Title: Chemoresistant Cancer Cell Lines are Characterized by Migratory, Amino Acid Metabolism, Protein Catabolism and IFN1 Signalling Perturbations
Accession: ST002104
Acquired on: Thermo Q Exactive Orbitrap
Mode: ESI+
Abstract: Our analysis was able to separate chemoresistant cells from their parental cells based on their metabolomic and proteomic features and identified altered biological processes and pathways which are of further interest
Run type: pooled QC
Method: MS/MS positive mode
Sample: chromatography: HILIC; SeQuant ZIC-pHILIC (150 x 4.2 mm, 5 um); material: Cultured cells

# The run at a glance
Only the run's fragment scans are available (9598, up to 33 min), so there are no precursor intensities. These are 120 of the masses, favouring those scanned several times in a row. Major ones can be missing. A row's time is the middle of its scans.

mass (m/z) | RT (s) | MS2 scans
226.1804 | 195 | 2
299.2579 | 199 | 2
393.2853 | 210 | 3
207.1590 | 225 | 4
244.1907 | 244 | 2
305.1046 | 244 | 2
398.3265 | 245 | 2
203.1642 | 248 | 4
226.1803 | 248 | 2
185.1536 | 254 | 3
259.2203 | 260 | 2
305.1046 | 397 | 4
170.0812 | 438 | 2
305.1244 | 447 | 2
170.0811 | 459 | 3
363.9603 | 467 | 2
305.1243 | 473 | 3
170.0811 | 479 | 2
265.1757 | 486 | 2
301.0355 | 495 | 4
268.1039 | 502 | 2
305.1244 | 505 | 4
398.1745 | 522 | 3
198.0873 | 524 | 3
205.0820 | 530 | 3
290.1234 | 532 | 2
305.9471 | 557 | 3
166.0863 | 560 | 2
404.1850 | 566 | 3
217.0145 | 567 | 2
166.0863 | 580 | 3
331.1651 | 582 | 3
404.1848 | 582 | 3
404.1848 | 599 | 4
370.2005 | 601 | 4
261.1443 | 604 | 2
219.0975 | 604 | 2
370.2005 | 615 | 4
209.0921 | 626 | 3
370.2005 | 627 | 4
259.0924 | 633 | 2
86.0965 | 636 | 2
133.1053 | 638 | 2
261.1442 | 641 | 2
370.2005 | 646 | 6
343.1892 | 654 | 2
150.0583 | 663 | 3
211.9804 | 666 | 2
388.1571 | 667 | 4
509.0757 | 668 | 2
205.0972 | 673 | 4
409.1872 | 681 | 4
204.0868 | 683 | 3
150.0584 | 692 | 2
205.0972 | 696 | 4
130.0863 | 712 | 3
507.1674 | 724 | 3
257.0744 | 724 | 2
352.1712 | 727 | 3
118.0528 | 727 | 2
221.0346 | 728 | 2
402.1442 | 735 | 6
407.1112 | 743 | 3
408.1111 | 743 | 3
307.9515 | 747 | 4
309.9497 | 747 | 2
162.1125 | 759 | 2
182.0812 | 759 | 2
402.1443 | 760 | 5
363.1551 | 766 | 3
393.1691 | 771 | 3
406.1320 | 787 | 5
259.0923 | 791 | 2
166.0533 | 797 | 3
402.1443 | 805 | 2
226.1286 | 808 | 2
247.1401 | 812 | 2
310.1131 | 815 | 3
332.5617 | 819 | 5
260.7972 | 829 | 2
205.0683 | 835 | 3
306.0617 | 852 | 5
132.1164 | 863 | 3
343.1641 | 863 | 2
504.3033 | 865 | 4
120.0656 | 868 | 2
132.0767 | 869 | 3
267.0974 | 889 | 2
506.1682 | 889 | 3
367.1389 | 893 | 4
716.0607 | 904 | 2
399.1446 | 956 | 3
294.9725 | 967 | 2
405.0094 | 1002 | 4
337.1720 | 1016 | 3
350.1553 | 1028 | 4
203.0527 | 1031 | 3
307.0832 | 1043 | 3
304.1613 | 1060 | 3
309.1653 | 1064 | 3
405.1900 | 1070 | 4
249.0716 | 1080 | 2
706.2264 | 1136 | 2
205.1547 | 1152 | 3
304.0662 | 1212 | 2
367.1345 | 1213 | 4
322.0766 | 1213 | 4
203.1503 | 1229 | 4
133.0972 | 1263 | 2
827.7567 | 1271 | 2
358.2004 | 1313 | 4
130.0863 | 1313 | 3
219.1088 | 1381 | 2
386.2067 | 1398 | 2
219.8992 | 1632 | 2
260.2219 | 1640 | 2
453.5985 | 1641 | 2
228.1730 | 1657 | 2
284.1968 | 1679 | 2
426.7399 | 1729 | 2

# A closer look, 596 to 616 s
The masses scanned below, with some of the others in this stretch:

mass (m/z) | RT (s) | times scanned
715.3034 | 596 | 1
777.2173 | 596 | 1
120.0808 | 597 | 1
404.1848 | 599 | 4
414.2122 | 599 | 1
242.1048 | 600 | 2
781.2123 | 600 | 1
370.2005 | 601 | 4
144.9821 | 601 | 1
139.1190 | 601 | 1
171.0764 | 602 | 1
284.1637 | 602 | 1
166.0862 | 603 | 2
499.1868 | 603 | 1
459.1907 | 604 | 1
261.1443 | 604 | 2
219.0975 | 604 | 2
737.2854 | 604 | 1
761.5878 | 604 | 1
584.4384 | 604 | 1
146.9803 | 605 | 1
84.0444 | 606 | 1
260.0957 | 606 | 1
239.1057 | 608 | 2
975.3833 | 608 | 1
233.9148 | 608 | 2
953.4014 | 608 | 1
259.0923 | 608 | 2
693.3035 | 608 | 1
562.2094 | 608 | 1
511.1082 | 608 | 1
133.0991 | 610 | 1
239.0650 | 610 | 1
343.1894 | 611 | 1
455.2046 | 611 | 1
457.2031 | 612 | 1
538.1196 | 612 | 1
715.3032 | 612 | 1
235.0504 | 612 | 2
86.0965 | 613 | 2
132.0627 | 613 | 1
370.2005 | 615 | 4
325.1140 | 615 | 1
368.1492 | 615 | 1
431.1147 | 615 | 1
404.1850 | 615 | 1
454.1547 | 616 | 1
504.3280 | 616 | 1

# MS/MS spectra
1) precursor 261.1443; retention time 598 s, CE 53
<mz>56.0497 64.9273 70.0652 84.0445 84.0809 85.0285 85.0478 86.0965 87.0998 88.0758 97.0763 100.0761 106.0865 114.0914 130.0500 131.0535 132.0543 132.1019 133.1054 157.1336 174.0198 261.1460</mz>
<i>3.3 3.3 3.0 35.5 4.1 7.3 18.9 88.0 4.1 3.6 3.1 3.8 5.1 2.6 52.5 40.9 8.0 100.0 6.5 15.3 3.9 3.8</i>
C11H21N2O5+; most likely C11H20N2O5 as [M+H]+. No structure assigned. Confidence 0.94.
Possible structures for C11H20N2O5 [M+H]+ (probability):
  gamma-Glutamylleucine, CC(C)CC(NC(=O)CCC(N)C(=O)O)C(=O)O, p=22%
  gamma-Glu-Ile, CCC(C)C(NC(=O)CCC(N)C(=O)O)C(=O)O, p=9%
  2-[[(4S)-4-amino-4-carboxybutanoyl]amino]hexanoic acid, CCCCC(NC(=O)CCC(N)C(=O)O)C(=O)O, p=5%
  Glu-Leu, CC(C)CC(NC(=O)C(N)CCC(=O)O)C(=O)O, p=4%
  something else, p=60%
Fragment ions:
  84.0445 = C4H6NO+
  84.0809 = C5H10N+
  85.0285 = C4H5O2+
  86.0965 = C5H12N+
  106.0865 = C4H12NO2+
  130.0500 = C5H8NO3+
  132.1019 = C6H14NO2+
  157.1336 = C8H17N2O+
  261.1460 = C11H21N2O5+ (precursor)

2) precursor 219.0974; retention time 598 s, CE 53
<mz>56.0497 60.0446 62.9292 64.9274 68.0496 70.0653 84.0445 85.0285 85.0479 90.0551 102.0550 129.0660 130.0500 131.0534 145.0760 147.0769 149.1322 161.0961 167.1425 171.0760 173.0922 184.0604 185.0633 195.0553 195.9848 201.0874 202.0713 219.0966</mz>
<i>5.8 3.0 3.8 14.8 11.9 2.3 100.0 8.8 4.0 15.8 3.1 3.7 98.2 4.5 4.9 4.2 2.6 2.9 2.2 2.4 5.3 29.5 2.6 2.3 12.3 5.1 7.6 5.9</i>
C8H15N2O5+; most likely C8H14N2O5 as [M+H]+. No structure assigned. Confidence 0.94. Class: Carboxylic acids and derivatives.
Possible structures for C8H14N2O5 [M+H]+ (probability):
  N-lactoylglutamine, CC(O)C(=O)NC(CCC(N)=O)C(=O)O, p=49%
  something else, p=51%
Fragment ions:
  56.0497 = C3H6N+
  68.0496 = C4H6N+
  84.0445 = C4H6NO+
  85.0285 = C4H5O2+
  90.0551 = C3H8NO2+
  130.0500 = C5H8NO3+ (C3H7NO2 lost)
  147.0769 = C5H11N2O3+ (C3H4O2 lost)
  173.0922 = C7H13N2O3+ (CH2O2 lost)
  184.0604 = C8H10NO4+ (H2O + NH3 lost)
  201.0874 = C8H13N2O4+ (H2O lost)
  202.0713 = C8H12NO5+ (NH3 lost)
  219.0966 = C8H15N2O5+ (precursor)

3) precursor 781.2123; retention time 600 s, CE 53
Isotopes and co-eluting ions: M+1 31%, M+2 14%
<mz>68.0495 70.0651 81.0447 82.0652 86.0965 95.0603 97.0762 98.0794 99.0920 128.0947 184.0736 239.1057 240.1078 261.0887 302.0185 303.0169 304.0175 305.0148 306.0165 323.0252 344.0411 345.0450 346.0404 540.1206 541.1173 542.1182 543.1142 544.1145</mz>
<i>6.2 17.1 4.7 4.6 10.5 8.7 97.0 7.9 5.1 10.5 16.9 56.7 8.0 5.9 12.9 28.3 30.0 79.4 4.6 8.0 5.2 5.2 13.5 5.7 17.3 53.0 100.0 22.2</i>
By mass alone: 99.0920 C5H11N2+, 97.0762 C5H9N2+, 95.0603 C5H7N2+, 86.0965 C5H12N+, 70.0651 C4H8N+, 68.0495 C4H6N+. No formula scored well. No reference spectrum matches.

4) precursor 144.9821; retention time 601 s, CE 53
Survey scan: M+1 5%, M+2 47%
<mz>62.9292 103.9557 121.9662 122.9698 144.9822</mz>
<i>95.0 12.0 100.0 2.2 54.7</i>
Likely inorganic or metal-containing ion. Confidence 0.80.

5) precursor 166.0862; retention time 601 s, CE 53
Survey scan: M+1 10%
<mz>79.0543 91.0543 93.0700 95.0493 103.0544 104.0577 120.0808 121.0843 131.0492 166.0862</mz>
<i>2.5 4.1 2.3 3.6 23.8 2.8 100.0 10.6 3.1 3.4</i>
[M+H]+, C9H11NO2, NC(Cc1ccccc1)C(=O)O, Phenylalanine [level 2].
Fragment ions:
  79.0543 = C6H7+ (C3H5NO2 lost)
  91.0543 = C7H7+ (C2H5NO2 lost)
  93.0700 = C7H9+ (C2H3NO2 lost)
  103.0544 = C8H7+ (CH5NO2 lost)
  120.0808 = C8H10N+ (CH2O2 lost)
  131.0492 = C9H7O+ (H2O + NH3 lost)
  166.0862 = C9H12NO2+ (precursor)

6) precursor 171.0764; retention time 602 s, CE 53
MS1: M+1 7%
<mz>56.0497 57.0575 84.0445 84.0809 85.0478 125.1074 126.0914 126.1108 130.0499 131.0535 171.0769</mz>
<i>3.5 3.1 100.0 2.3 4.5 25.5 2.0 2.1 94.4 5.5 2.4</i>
Composition C7H11N2O3+; not identified further. Confidence 1.00.
Fragment ions:
  84.0445 = C4H6NO+ (C3H5NO2 lost)
  130.0499 = C5H8NO3+ (C2H3N lost)
  171.0769 = C7H11N2O3+ (precursor)

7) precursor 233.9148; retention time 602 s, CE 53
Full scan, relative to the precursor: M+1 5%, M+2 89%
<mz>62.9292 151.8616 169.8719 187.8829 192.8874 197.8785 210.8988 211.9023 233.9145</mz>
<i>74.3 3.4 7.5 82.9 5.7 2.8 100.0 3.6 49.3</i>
Likely inorganic or metal-containing ion. Confidence 0.80.

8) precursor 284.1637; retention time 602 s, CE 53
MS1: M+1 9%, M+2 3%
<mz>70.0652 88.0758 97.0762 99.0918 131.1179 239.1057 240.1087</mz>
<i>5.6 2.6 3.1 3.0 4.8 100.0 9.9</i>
Neutral losses: C2H7N to 239.1057. Candidate ion formulas, none certain: C10H26N3O4S+ 0.88. The first would be C10H25N3O4S as [M+H]+. If C10H26N3O4S+: fragment formulas: 239.1057 C8H19N2O4S+, 131.1179 C6H15N2O+, 70.0652 C4H8N+. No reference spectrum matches.

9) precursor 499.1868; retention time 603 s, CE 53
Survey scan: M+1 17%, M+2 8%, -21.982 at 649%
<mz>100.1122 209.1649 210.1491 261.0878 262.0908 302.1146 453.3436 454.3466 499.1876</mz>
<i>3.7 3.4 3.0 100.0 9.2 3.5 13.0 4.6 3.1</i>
Best ion formula, uncertain: C16H36N4NaO8S2+. Confidence 0.89.

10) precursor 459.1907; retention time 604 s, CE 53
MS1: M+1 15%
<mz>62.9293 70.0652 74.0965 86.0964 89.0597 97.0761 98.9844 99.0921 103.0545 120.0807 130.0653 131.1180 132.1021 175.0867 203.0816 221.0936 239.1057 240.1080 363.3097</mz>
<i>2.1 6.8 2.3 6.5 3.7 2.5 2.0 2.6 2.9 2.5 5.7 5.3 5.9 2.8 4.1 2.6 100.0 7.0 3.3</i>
By mass alone: 132.1021 C6H14NO2+, 131.1180 C6H15N2O+, 130.0653 C9H8N+, 86.0964 C5H12N+, 70.0652 C4H8N+. Candidate ion formulas, none certain: C19H31N4O7S+ 0.16. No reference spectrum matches.

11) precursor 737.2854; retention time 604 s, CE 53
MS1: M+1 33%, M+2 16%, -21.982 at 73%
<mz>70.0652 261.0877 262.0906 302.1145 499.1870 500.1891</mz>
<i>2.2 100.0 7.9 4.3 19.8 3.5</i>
No formula scored well. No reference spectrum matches.

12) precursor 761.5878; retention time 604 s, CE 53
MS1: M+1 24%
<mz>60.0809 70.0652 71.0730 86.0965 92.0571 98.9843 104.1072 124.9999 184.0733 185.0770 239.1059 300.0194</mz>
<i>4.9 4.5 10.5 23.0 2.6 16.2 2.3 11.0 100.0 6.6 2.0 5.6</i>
Composition C42H83NO8P+; not identified further. The selected precursor is its M+1 isotope peak. Confidence 0.97.

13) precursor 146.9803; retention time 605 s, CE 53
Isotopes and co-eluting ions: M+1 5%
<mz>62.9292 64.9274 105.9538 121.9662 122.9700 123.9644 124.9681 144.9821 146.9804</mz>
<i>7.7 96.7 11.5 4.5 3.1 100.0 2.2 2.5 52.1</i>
Likely inorganic or metal-containing ion. Confidence 0.80.

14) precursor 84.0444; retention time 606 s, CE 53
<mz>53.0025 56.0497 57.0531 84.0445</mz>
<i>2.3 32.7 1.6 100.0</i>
Composition C4H6NO+; not identified further. Confidence 1.00.
Fragment ions:
  53.0025 = C3HO+ (CH5N lost)
  56.0497 = C3H6N+ (CO lost)
  84.0445 = C4H6NO+ (precursor)

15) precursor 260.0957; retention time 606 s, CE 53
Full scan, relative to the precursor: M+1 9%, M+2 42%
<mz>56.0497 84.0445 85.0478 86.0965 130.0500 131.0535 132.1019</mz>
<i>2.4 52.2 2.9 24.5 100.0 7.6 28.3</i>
Composition C10H15N2O6+; not identified further. The selected precursor is its M+1 isotope peak. Confidence 0.97.

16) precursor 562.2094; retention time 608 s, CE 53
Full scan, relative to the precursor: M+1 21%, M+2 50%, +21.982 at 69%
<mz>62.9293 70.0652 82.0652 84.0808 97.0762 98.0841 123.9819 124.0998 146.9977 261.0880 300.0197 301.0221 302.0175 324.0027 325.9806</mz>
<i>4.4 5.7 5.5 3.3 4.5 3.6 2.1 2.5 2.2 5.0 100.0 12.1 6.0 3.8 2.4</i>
By mass alone: 82.0652 C5H8N+, 70.0652 C4H8N+. No formula scored well. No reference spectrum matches.

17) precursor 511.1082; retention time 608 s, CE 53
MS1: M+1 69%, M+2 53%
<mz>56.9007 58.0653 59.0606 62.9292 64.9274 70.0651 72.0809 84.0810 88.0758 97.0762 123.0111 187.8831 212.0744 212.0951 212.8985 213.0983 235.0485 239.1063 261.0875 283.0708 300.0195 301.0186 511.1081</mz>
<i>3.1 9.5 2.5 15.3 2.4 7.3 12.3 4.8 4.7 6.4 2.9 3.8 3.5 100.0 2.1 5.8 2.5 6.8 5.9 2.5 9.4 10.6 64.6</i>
By mass alone: 97.0762 C5H9N2+, 72.0809 C4H10N+, 70.0651 C4H8N+, 58.0653 C3H8N+. No formula scored well. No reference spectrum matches.

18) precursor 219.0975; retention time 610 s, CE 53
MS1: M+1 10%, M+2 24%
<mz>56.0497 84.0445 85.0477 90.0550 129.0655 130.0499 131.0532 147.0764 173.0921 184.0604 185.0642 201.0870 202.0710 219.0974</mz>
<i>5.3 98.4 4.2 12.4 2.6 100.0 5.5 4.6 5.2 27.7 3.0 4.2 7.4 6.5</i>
C8H15N2O5+; most likely C8H14N2O5 as [M+H]+. No structure assigned. Confidence 0.97.
Possible structures for C8H14N2O5 [M+H]+ (probability):
  N-lactoylglutamine, CC(O)C(=O)NC(CCC(N)=O)C(=O)O, p=49%
  something else, p=51%
Fragment ions:
  56.0497 = C3H6N+
  84.0445 = C4H6NO+
  90.0550 = C3H8NO2+
  130.0499 = C5H8NO3+ (C3H7NO2 lost)
  147.0764 = C5H11N2O3+ (C3H4O2 lost)
  173.0921 = C7H13N2O3+ (CH2O2 lost)
  184.0604 = C8H10NO4+ (H2O + NH3 lost)
  201.0870 = C8H13N2O4+ (H2O lost)
  202.0710 = C8H12NO5+ (NH3 lost)
  219.0974 = C8H15N2O5+ (precursor)

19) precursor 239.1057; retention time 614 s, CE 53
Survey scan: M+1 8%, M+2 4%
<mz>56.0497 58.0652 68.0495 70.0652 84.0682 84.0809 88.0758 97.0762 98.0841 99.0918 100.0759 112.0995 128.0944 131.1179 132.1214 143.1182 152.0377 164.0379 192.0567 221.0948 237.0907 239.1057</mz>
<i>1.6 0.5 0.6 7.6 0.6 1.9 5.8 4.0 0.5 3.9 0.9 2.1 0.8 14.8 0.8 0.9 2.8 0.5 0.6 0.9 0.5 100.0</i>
[M+H]+ of 4-(2-Hydroxyethyl)-1-piperazineethanesulfonic acid (C8H18N2O4S); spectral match. O=S(=O)(O)CCN1CCN(CCO)CC1.
Fragment ions:
  58.0652 = C3H8N+
  70.0652 = C4H8N+
  84.0809 = C5H10N+
  88.0758 = C4H10NO+
  97.0762 = C5H9N2+
  99.0918 = C5H11N2+
  100.0759 = C5H10NO+
  131.1179 = C6H15N2O+ (piece *N1CCN(CCO)CC1)
  143.1182 = C7H15N2O+ (piece *CN1CCN(CCO)CC1)
  152.0377 = C4H10NO3S+ (C4H9NO lost)
  164.0379 = C5H10NO3S+ (C3H9NO lost)
  221.0948 = C8H17N2O3S+ (H2O lost)
  239.1057 = C8H19N2O4S+ (precursor)

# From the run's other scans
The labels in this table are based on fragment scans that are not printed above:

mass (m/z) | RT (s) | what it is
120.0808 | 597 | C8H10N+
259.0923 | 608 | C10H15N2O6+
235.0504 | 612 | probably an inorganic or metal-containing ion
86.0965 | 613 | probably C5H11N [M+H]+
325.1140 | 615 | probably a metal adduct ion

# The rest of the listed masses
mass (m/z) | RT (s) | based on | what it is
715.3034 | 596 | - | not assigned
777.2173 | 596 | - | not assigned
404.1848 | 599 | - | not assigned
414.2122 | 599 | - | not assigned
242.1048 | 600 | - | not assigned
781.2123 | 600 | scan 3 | not assigned
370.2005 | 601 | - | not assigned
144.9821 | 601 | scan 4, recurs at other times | probably an inorganic or metal-containing ion (perhaps background, or a peak's tail)
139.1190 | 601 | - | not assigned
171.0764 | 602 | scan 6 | C7H11N2O3+
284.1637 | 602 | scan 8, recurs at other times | not assigned (perhaps background, or a peak's tail)
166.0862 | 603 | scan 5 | putatively Phenylalanine, C9H11NO2 [M+H]+
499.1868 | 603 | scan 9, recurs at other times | tentatively C16H36N4NaO8S2+ (perhaps background, or a peak's tail)
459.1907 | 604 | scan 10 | not assigned
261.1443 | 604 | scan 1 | probably C11H20N2O5 [M+H]+
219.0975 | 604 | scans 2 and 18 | probably C8H14N2O5 [M+H]+
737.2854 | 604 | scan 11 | not assigned
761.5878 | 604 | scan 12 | perhaps an isotope peak of C42H83NO8P+
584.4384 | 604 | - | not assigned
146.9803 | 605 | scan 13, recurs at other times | probably an inorganic or metal-containing ion (perhaps background, or a peak's tail)
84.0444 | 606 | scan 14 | C4H6NO+
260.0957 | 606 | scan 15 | perhaps an isotope peak of C10H15N2O6+
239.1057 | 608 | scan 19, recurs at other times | putatively 4-(2-Hydroxyethyl)-1-piperazineethanesulfonic acid, C8H18N2O4S [M+H]+, usually a lab contaminant (perhaps background, or a peak's tail)
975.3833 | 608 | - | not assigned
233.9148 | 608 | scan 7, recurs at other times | probably an inorganic or metal-containing ion (perhaps background, or a peak's tail)
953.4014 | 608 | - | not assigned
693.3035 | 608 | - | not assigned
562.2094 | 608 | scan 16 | not assigned
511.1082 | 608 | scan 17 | not assigned
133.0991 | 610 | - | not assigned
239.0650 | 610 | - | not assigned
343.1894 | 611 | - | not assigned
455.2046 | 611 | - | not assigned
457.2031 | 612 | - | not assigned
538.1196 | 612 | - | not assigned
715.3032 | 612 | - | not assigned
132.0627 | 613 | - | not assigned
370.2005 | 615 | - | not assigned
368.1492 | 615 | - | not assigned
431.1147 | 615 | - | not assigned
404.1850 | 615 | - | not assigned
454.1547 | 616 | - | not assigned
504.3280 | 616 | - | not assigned